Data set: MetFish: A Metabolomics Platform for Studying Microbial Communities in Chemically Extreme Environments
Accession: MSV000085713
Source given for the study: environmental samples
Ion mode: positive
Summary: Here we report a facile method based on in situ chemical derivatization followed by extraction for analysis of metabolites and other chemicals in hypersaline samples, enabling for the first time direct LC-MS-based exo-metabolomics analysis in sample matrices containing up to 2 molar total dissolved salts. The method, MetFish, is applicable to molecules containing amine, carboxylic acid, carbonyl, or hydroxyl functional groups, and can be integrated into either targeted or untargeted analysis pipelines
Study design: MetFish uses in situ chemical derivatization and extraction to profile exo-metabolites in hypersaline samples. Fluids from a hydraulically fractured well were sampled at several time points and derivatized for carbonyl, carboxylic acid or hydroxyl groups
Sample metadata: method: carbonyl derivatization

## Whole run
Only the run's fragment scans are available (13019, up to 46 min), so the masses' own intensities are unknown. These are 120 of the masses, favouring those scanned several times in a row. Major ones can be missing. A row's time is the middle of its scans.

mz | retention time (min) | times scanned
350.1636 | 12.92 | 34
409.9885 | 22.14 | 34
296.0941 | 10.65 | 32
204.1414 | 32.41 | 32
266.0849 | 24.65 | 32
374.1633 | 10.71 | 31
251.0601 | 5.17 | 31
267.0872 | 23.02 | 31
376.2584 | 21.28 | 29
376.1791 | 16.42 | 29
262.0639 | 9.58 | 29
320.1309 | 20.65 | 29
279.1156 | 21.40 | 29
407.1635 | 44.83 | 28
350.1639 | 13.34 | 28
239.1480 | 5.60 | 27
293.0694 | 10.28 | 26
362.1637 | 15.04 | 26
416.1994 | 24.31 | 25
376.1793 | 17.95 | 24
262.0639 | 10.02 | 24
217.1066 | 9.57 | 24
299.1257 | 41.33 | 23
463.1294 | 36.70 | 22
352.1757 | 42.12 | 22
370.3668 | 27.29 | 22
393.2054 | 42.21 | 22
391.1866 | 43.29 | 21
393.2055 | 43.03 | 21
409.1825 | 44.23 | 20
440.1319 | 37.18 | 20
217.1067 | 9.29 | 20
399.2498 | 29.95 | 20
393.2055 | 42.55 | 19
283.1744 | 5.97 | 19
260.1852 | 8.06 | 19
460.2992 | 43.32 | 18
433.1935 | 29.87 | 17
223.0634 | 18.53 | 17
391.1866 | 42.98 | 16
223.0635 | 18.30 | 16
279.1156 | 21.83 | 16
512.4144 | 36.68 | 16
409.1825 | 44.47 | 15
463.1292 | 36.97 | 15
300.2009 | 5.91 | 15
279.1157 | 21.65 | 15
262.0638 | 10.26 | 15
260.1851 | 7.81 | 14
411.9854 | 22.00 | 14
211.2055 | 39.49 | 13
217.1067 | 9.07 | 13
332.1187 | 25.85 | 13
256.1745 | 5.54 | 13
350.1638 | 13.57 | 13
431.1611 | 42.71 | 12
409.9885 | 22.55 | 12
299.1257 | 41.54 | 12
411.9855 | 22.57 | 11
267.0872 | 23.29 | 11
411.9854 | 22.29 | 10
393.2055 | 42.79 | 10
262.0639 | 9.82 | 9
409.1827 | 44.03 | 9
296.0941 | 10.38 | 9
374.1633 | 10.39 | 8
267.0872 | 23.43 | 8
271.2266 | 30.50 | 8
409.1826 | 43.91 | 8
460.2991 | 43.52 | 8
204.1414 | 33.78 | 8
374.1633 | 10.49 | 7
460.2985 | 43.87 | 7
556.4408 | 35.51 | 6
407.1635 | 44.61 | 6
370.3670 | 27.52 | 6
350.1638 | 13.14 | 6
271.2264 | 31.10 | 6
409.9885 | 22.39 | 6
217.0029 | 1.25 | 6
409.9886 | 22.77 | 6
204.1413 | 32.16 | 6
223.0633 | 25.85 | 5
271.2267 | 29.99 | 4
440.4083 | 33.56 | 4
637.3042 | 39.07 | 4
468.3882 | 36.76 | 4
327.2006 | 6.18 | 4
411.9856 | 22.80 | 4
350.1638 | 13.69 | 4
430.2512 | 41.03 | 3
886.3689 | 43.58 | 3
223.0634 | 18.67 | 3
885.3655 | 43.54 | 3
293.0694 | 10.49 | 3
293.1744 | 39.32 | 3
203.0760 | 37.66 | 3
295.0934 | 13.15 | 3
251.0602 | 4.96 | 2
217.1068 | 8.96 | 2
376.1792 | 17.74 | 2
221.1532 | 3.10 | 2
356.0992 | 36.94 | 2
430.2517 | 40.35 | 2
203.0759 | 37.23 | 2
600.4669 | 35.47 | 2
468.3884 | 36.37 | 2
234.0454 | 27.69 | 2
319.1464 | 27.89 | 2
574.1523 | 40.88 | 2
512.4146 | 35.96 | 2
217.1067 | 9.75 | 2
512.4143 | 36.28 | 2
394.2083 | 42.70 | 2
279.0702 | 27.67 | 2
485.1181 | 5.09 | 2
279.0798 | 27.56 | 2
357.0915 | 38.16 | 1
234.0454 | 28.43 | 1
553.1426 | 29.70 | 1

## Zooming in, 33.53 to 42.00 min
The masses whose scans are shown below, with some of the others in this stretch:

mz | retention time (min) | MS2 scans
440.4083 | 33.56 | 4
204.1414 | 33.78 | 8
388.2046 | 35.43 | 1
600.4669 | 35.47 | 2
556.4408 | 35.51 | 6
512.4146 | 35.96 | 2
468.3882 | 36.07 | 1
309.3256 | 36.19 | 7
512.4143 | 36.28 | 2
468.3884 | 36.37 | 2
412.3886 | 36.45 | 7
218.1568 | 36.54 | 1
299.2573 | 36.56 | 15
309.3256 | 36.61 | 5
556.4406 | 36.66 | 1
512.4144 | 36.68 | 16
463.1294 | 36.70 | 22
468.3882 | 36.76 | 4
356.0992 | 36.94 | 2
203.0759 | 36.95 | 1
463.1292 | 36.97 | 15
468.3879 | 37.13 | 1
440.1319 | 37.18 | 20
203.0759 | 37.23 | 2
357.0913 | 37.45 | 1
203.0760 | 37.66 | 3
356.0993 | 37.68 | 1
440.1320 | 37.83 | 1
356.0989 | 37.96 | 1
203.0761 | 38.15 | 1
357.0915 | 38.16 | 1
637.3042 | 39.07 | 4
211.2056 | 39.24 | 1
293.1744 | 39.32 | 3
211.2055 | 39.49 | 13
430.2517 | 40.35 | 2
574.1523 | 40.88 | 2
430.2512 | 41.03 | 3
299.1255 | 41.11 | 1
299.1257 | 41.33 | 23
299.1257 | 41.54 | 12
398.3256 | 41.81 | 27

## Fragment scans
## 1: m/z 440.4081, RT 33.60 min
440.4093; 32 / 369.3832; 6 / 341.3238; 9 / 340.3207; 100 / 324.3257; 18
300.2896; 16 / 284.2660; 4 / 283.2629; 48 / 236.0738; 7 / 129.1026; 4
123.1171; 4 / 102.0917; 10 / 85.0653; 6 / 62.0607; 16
Ion C27H54NO3+, likely [M+H]+ of C27H53NO3; structure open. Estimated probability 0.96.
Assigned peaks: m/z 62.0607 C2H8NO+; m/z 85.0653 C5H9O+; m/z 102.0917 C5H12NO+; m/z 123.1171 C9H15+; m/z 283.2629 C18H35O2+ loss of C9H19NO; m/z 300.2896 C18H38NO2+ loss of C9H16O; m/z 340.3207 C21H42NO2+ loss of C6H12O; m/z 440.4093 C27H54NO3+ precursor
Structure candidates for C27H53NO3 [M+H]+, most likely first: CCCCCCCCCCCCCCCC(=O)OCCN1C(C)(C)CC(O)CC1(C)C (in silico): 0.20; not listed: 0.80

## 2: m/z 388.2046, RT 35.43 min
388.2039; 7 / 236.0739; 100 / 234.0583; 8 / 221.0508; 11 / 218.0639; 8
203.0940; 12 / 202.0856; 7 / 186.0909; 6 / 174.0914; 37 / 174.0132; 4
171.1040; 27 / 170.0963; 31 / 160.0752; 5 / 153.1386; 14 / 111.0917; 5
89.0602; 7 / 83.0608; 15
Ion C21H30N3O2S+, likely [M+H]+ of C21H29N3O2S; structure open. Estimated probability 0.91.
Assigned peaks: m/z 83.0608 C4H7N2+; m/z 111.0917 C6H11N2+; m/z 153.1386 C9H17N2+; m/z 170.0963 C12H12N+; m/z 174.0914 C11H12NO+; m/z 203.0940 C12H13NO2+•; m/z 218.0639 C12H12NOS+ loss of C9H18N2O; m/z 221.0508 C11H11NO2S+•; m/z 234.0583 C12H12NO2S+ loss of C9H18N2; m/z 236.0739 C12H14NO2S+ loss of C9H16N2; m/z 388.2039 C21H30N3O2S+ precursor

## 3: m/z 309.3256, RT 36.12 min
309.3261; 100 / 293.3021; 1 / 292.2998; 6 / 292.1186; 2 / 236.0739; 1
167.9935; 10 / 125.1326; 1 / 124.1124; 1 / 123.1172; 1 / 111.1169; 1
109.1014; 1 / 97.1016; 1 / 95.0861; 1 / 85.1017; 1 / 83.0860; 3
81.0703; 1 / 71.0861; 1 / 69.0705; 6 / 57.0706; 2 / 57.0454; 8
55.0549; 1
Ion C20H41N2+, likely [M+H]+ of C20H40N2; structure open. Estimated probability 0.72.
Assigned peaks: m/z 55.0549 C4H7+; m/z 57.0454 C2H5N2+; m/z 57.0706 C4H9+; m/z 69.0705 C5H9+; m/z 71.0861 C5H11+; m/z 81.0703 C6H9+; m/z 83.0860 C6H11+; m/z 85.1017 C6H13+; m/z 95.0861 C7H11+; m/z 97.1016 C7H13+; m/z 109.1014 C8H13+; m/z 111.1169 C8H15+ loss of C12H26N2; m/z 123.1172 C9H15+ loss of C11H26N2; m/z 124.1124 C8H14N+ loss of C12H27N; m/z 125.1326 C9H17+ loss of C11H24N2; m/z 292.2998 C20H38N+ loss of NH3; m/z 309.3261 C20H41N2+ precursor

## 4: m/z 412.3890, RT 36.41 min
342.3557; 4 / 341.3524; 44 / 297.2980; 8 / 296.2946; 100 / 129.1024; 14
Tentative composition C24H50N3O2+. Estimated probability 0.88.
Assigned peaks: m/z 129.1024 C6H13N2O+; m/z 296.2946 C19H38NO+ loss of C5H12N2O; m/z 341.3524 C21H45N2O+ loss of C3H5NO

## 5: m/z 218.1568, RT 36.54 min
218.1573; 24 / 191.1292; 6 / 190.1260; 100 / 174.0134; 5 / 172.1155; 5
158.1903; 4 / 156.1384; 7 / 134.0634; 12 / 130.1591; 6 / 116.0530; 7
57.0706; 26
[M+H]+ of C11H23NOS; best candidate, uncertain: O-ethyl N,N-dibutylcarbamothioate, CCCCN(CCCC)C(=S)OCC. Estimated probability 0.59.
Assigned peaks: m/z 57.0706 C4H9+ loss of C7H15NOS; m/z 116.0530 C5H10NS+ loss of C6H14O; m/z 130.1591 C8H20N+ loss of C3H4OS; m/z 134.0634 C5H12NOS+ loss of C6H12; m/z 156.1384 C9H18NO+ loss of C2H6S; m/z 158.1903 C10H24N+ loss of COS; m/z 172.1155 C9H18NS+ loss of C2H6O; m/z 190.1260 C9H20NOS+ loss of C2H4; m/z 218.1573 C11H24NOS+ precursor
Structure candidates for C11H23NOS [M+H]+, most likely first: O-ethyl N,N-dibutylcarbamothioate, CCCCN(CCCC)C(=S)OCC: 0.59; Butylate, CCSC(=O)N(CC(C)C)CC(C)C: 0.09; O-ethyl N,N-bis(2-methylpropyl)carbamothioate, CCOC(=S)N(CC(C)C)CC(C)C: 0.04; S-ethyl N,N-dibutylcarbamothioate, CCCCN(CCCC)C(=O)SCC: 0.04; not listed: 0.24

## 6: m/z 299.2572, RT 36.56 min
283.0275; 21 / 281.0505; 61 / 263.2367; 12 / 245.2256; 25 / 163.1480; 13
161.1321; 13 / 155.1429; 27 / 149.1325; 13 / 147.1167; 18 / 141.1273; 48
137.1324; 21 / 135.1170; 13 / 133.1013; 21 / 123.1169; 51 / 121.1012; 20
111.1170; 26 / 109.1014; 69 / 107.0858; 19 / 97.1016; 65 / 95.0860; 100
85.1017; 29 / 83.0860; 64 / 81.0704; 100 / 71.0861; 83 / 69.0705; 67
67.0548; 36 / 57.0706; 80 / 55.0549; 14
Ion C18H35O3+, likely [M+H]+ of C18H34O3; structure open. Estimated probability 0.84.
Assigned peaks: m/z 55.0549 C4H7+; m/z 57.0706 C4H9+; m/z 67.0548 C5H7+; m/z 69.0705 C5H9+; m/z 71.0861 C5H11+; m/z 81.0704 C6H9+; m/z 83.0860 C6H11+; m/z 85.1017 C6H13+; m/z 95.0860 C7H11+; m/z 97.1016 C7H13+; m/z 107.0858 C8H11+; m/z 109.1014 C8H13+ loss of C10H22O3; m/z 111.1170 C8H15+ loss of C10H20O3; m/z 121.1012 C9H13+; m/z 123.1169 C9H15+ loss of C9H20O3; m/z 133.1013 C10H13+; m/z 135.1170 C10H15+; m/z 137.1324 C10H17+ loss of C8H18O3; m/z 141.1273 C9H17O+ loss of C9H18O2; m/z 147.1167 C11H15+; m/z 149.1325 C11H17+; m/z 155.1429 C10H19O+ loss of C8H16O2; m/z 161.1321 C12H17+; m/z 163.1480 C12H19+; m/z 263.2367 C18H31O+ loss of 2 H2O
Structure candidates for C18H34O3 [M+H]+, most likely first: 9-Oxooctadecanoic acid, CCCCCCCCCC(=O)CCCCCCCC(=O)O: 0.46; 10-Oxooctadecanoic acid, CCCCCCCCC(=O)CCCCCCCCC(=O)O: 0.05; FA 18:1+1O, CCCCCCCCC1OC1CCCCCCCC(=O)O: 0.04; not listed: 0.45

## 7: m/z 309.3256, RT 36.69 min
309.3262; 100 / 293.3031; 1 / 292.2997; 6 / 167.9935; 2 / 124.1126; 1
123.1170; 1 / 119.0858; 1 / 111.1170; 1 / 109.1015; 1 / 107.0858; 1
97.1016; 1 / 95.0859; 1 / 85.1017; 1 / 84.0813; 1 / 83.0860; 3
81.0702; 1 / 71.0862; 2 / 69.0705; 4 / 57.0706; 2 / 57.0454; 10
Ion C20H41N2+, likely [M+H]+ of C20H40N2; structure open. Estimated probability 0.70.
Assigned peaks: m/z 57.0454 C2H5N2+; m/z 57.0706 C4H9+; m/z 69.0705 C5H9+; m/z 71.0862 C5H11+; m/z 81.0702 C6H9+; m/z 83.0860 C6H11+; m/z 84.0813 C5H10N+; m/z 85.1017 C6H13+; m/z 95.0859 C7H11+; m/z 97.1016 C7H13+; m/z 107.0858 C8H11+; m/z 109.1015 C8H13+; m/z 111.1170 C8H15+ loss of C12H26N2; m/z 119.0858 C9H11+; m/z 123.1170 C9H15+ loss of C11H26N2; m/z 124.1126 C8H14N+ loss of C12H27N; m/z 292.2997 C20H38N+ loss of NH3; m/z 309.3262 C20H41N2+ precursor

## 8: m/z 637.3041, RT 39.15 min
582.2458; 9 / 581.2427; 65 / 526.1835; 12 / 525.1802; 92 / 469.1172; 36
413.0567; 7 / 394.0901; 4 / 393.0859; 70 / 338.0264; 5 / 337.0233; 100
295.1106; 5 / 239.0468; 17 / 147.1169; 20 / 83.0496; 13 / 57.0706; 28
Tentative composition C33H51O8P2+. Estimated probability 0.58.
Assigned peaks: m/z 57.0706 C4H9+; m/z 83.0496 C5H7O+; m/z 147.1169 C11H15+; m/z 239.0468 C11H12O4P+; m/z 295.1106 C15H20O4P+; m/z 337.0233 C11H15O8P2+; m/z 393.0859 C15H23O8P2+; m/z 413.0567 C17H19O8P2+; m/z 469.1172 C21H27O8P2+ loss of C12H24; m/z 525.1802 C25H35O8P2+ loss of C8H16; m/z 581.2427 C29H43O8P2+ loss of C4H8
Structure candidates for C33H50O8P2 [M+H]+, most likely first: CC(C)(C)c1ccc(OP2(=O)OCC3(CO2)COP(=O)(Oc2ccc(C(C)(C)C)cc2C(C)(C)C)OC3)c(C(C)(C)C)c1: 0.28; not listed: 0.72

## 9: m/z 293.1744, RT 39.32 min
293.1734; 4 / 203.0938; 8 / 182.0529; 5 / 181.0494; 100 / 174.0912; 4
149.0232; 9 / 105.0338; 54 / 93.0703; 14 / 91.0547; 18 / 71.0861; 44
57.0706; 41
[M+H]+ of C17H24O4; a weak lead is 4-O-(2-ethylhexyl) 1-O-methyl benzene-1,4-dicarboxylate, CCCCC(CC)COC(=O)c1ccc(C(=O)OC)cc1 or something close to it. Estimated probability 0.51.
Assigned peaks: m/z 57.0706 C4H9+; m/z 71.0861 C5H11+; m/z 91.0547 C7H7+; m/z 93.0703 C7H9+; m/z 105.0338 C7H5O+ loss of C10H20O3; m/z 149.0232 C8H5O3+ loss of C9H20O; m/z 181.0494 C9H9O4+ loss of C8H16; m/z 293.1734 C17H25O4+ precursor
Structure candidates for C17H24O4 [M+H]+, most likely first: 4-O-(2-ethylhexyl) 1-O-methyl benzene-1,4-dicarboxylate, CCCCC(CC)COC(=O)c1ccc(C(=O)OC)cc1: 0.27; 1-O-methyl 4-O-octyl benzene-1,4-dicarboxylate, CCCCCCCCOC(=O)c1ccc(C(=O)OC)cc1: 0.18; not listed: 0.55

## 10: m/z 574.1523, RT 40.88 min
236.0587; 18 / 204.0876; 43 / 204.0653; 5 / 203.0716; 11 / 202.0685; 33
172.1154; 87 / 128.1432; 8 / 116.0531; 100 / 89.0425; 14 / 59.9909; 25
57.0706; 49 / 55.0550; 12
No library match. Candidate ion formulas, none certain: C31H28NO8S+, score 0.39. Low-mass fragments fit 128.1432 C8H18N+, 57.0706 C4H9+, 55.0550 C4H7+.

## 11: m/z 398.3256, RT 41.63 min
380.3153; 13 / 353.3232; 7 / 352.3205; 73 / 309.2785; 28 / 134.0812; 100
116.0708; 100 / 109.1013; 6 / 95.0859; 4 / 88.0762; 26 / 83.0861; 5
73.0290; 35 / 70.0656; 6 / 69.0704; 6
Composition C23H44NO4+; not identified further. Estimated probability 1.00. Likely class: Fatty Acyls.
Assigned peaks: m/z 69.0704 C5H9+; m/z 70.0656 C4H8N+; m/z 73.0290 C3H5O2+; m/z 83.0861 C6H11+; m/z 88.0762 C4H10NO+; m/z 95.0859 C7H11+; m/z 109.1013 C8H13+; m/z 116.0708 C5H10NO2+; m/z 134.0812 C5H12NO3+; m/z 309.2785 C20H37O2+ loss of C3H7NO2

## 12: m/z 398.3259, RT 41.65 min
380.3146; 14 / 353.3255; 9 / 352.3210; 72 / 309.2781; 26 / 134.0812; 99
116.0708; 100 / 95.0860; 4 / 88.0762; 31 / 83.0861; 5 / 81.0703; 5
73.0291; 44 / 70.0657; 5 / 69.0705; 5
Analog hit: FA 18:1 amide of diethanolamine | [M+H]+ | delta +27.9949 | +CO. So [M+H]+ of C23H43NO4. The scaffold is a hypothesis.
Assigned peaks: m/z 70.0657 C4H8N+; m/z 73.0291 C3H5O2+; m/z 88.0762 C4H10NO+; m/z 116.0708 C5H10NO2+; m/z 134.0812 C5H12NO3+; m/z 352.3210 C22H42NO2+ loss of CH2O2

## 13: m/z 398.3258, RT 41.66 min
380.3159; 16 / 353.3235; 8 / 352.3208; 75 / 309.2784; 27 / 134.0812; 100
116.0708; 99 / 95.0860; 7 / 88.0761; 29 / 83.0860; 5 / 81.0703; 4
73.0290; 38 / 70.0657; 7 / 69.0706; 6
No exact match. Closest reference: FA 18:1 amide of homoserine ([M+H]+ 384.3108), shifted by +14.0157 (+CH2). Ion C23H44NO4+, neutral C23H43NO4. The link is tentative.
Assigned peaks: m/z 69.0706 C5H9+; m/z 70.0657 C4H8N+; m/z 81.0703 C6H9+; m/z 83.0860 C6H11+; m/z 88.0761 C4H10NO+; m/z 95.0860 C7H11+; m/z 116.0708 C5H10NO2+; m/z 134.0812 C5H12NO3+; m/z 352.3208 C22H42NO2+ loss of CH2O2; m/z 380.3159 C23H42NO3+ loss of H2O

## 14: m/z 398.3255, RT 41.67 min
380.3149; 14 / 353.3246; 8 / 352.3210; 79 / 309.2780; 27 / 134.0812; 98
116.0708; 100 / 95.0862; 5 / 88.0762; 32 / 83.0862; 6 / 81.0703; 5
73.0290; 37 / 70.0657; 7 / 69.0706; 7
Composition C23H44NO4+; not identified further. Estimated probability 1.00. Likely class: Fatty Acyls.
Assigned peaks: m/z 69.0706 C5H9+; m/z 70.0657 C4H8N+; m/z 73.0290 C3H5O2+; m/z 81.0703 C6H9+; m/z 83.0862 C6H11+; m/z 88.0762 C4H10NO+; m/z 95.0862 C7H11+; m/z 116.0708 C5H10NO2+; m/z 134.0812 C5H12NO3+; m/z 352.3210 C22H42NO2+ loss of CH2O2

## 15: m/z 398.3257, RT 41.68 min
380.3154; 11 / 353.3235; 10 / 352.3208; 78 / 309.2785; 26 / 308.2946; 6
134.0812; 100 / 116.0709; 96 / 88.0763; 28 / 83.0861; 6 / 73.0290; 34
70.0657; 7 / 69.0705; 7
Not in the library, but it fragments like FA 18:1 amide of diethanolamine offset by +27.9949 = +CO. Likely C23H43NO4, observed as [M+H]+. The formula is firmer than the structure.
Assigned peaks: m/z 70.0657 C4H8N+; m/z 73.0290 C3H5O2+; m/z 88.0763 C4H10NO+; m/z 116.0709 C5H10NO2+; m/z 134.0812 C5H12NO3+; m/z 309.2785 C20H37O2+ loss of C3H7NO2; m/z 352.3208 C22H42NO2+ loss of CH2O2

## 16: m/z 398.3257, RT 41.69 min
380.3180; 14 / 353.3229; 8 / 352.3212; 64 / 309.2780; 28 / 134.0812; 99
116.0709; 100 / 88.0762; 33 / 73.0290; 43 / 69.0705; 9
Composition C23H44NO4+; not identified further. Estimated probability 1.00.
Assigned peaks: m/z 69.0705 C5H9+; m/z 73.0290 C3H5O2+; m/z 88.0762 C4H10NO+; m/z 116.0709 C5H10NO2+; m/z 134.0812 C5H12NO3+; m/z 352.3212 C22H42NO2+ loss of CH2O2; m/z 380.3180 C23H42NO3+ loss of H2O

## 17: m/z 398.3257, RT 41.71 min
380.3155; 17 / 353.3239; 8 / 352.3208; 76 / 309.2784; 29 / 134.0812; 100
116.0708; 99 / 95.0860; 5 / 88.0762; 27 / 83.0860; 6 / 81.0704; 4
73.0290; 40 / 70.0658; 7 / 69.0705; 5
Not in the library, but it fragments like FA 18:1 amide of diethanolamine offset by +27.9949 = +CO. So [M+H]+ of C23H43NO4. The formula is firmer than the structure.
Assigned peaks: m/z 70.0658 C4H8N+; m/z 73.0290 C3H5O2+; m/z 88.0762 C4H10NO+; m/z 116.0708 C5H10NO2+; m/z 134.0812 C5H12NO3+; m/z 352.3208 C22H42NO2+ loss of CH2O2

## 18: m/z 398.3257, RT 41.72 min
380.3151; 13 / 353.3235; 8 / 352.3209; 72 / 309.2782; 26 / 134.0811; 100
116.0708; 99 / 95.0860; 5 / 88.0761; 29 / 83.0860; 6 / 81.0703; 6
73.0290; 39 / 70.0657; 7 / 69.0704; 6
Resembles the [M+H]+ spectrum of FA 18:1 amide of diethanolamine (m/z 370.3316); the precursor differs by +CO. That gives C23H43NO4 ([M+H]+). The formula is firmer than the structure.
Assigned peaks: m/z 70.0657 C4H8N+; m/z 73.0290 C3H5O2+; m/z 88.0761 C4H10NO+; m/z 116.0708 C5H10NO2+; m/z 134.0811 C5H12NO3+; m/z 352.3209 C22H42NO2+ loss of CH2O2

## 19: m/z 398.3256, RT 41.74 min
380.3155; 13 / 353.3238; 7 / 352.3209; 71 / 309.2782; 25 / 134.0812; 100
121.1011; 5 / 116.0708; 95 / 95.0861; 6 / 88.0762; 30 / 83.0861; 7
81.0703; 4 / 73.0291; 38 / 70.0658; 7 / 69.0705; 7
Composition C23H44NO4+; not identified further. Estimated probability 1.00.
Assigned peaks: m/z 69.0705 C5H9+; m/z 70.0658 C4H8N+; m/z 73.0291 C3H5O2+; m/z 81.0703 C6H9+; m/z 83.0861 C6H11+; m/z 88.0762 C4H10NO+; m/z 95.0861 C7H11+; m/z 116.0708 C5H10NO2+; m/z 121.1011 C9H13+; m/z 134.0812 C5H12NO3+; m/z 352.3209 C22H42NO2+ loss of CH2O2

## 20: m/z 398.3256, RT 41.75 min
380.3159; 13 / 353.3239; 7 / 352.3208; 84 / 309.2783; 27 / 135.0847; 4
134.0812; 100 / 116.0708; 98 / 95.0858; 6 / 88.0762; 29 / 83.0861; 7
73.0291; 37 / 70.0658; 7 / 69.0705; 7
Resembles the [M+H]+ spectrum of FA 18:1 amide of diethanolamine (m/z 370.3316); the precursor differs by +CO. That gives C23H43NO4 ([M+H]+). The link is tentative.
Assigned peaks: m/z 70.0658 C4H8N+; m/z 73.0291 C3H5O2+; m/z 88.0762 C4H10NO+; m/z 116.0708 C5H10NO2+; m/z 134.0812 C5H12NO3+; m/z 352.3208 C22H42NO2+ loss of CH2O2; m/z 380.3159 C23H42NO3+ loss of H2O

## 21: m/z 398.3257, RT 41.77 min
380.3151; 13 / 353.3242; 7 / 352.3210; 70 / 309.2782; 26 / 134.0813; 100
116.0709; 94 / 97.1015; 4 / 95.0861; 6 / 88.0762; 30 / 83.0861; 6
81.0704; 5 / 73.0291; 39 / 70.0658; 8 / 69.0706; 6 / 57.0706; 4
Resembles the [M+H]+ spectrum of FA 18:1 amide of diethanolamine (m/z 370.3316); the precursor differs by +CO. Formula C23H43NO4, [M+H]+. The formula is firmer than the structure.
Assigned peaks: m/z 70.0658 C4H8N+; m/z 73.0291 C3H5O2+; m/z 88.0762 C4H10NO+; m/z 116.0709 C5H10NO2+; m/z 134.0813 C5H12NO3+; m/z 352.3210 C22H42NO2+ loss of CH2O2

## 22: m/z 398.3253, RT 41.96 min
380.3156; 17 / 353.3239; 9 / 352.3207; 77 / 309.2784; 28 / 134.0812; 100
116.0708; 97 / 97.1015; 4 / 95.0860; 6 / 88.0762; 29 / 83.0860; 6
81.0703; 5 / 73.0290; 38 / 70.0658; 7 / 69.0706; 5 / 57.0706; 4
Composition C23H44NO4+; not identified further. Estimated probability 1.00.
Assigned peaks: m/z 57.0706 C4H9+; m/z 69.0706 C5H9+; m/z 70.0658 C4H8N+; m/z 73.0290 C3H5O2+; m/z 81.0703 C6H9+; m/z 83.0860 C6H11+; m/z 88.0762 C4H10NO+; m/z 95.0860 C7H11+; m/z 97.1015 C7H13+; m/z 116.0708 C5H10NO2+; m/z 134.0812 C5H12NO3+; m/z 352.3207 C22H42NO2+ loss of CH2O2; m/z 380.3156 C23H42NO3+ loss of H2O

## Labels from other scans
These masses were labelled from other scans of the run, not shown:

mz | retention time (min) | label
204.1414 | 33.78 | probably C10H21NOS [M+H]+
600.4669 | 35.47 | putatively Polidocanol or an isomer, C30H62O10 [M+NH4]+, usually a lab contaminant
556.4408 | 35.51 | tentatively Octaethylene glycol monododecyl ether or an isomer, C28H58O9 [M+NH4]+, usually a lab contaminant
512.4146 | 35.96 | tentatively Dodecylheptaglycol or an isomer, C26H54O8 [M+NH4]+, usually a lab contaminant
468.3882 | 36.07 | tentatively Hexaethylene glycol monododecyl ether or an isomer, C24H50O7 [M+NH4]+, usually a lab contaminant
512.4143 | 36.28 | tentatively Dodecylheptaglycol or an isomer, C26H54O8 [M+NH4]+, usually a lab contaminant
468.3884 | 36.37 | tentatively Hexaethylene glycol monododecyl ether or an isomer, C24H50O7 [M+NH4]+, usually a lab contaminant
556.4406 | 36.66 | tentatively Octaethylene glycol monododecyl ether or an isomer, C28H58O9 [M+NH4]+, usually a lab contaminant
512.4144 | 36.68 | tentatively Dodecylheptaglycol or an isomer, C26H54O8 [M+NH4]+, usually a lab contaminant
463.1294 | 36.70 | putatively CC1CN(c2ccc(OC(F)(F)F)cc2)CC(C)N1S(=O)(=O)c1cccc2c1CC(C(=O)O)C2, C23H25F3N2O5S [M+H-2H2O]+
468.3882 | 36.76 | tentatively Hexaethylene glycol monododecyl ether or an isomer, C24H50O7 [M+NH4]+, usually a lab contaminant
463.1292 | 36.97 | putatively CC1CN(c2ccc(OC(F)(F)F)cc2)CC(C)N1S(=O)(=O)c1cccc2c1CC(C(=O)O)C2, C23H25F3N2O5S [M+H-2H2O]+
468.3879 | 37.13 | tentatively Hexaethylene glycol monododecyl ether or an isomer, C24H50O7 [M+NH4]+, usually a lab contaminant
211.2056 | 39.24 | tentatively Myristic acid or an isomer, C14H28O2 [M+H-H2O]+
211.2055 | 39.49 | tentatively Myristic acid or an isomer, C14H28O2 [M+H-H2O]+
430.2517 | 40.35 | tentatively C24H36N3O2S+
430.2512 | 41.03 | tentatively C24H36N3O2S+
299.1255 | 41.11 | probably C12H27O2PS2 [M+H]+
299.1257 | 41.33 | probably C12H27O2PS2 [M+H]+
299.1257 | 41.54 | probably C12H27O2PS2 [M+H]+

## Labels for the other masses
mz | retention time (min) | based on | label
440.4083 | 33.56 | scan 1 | probably C27H53NO3 [M+H]+
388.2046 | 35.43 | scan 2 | probably C21H29N3O2S [M+H]+
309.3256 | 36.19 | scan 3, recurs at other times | probably C20H40N2 [M+H]+ (perhaps background, or a peak's tail)
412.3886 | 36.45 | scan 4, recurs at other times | tentatively C24H50N3O2+ (perhaps background, or a peak's tail)
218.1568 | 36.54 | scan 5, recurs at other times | tentatively O-ethyl N,N-dibutylcarbamothioate, C11H23NOS [M+H]+ (perhaps background, or a peak's tail)
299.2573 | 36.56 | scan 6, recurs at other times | probably C18H34O3 [M+H]+ (perhaps background, or a peak's tail)
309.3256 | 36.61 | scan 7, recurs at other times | probably C20H40N2 [M+H]+ (perhaps background, or a peak's tail)
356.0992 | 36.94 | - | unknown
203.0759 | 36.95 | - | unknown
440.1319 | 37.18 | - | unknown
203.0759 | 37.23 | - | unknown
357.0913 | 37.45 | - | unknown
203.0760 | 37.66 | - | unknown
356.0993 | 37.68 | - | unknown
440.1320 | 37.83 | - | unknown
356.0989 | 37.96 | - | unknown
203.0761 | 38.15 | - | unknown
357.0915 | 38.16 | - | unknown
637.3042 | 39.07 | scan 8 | tentatively C33H51O8P2+
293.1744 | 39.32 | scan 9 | tentatively 4-O-(2-ethylhexyl) 1-O-methyl benzene-1,4-dicarboxylate or an isomer, C17H24O4 [M+H]+
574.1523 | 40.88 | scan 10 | unknown
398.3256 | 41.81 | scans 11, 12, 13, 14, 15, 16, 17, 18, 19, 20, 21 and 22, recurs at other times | probably C23H43NO4 [M+H]+ (perhaps background, or a peak's tail)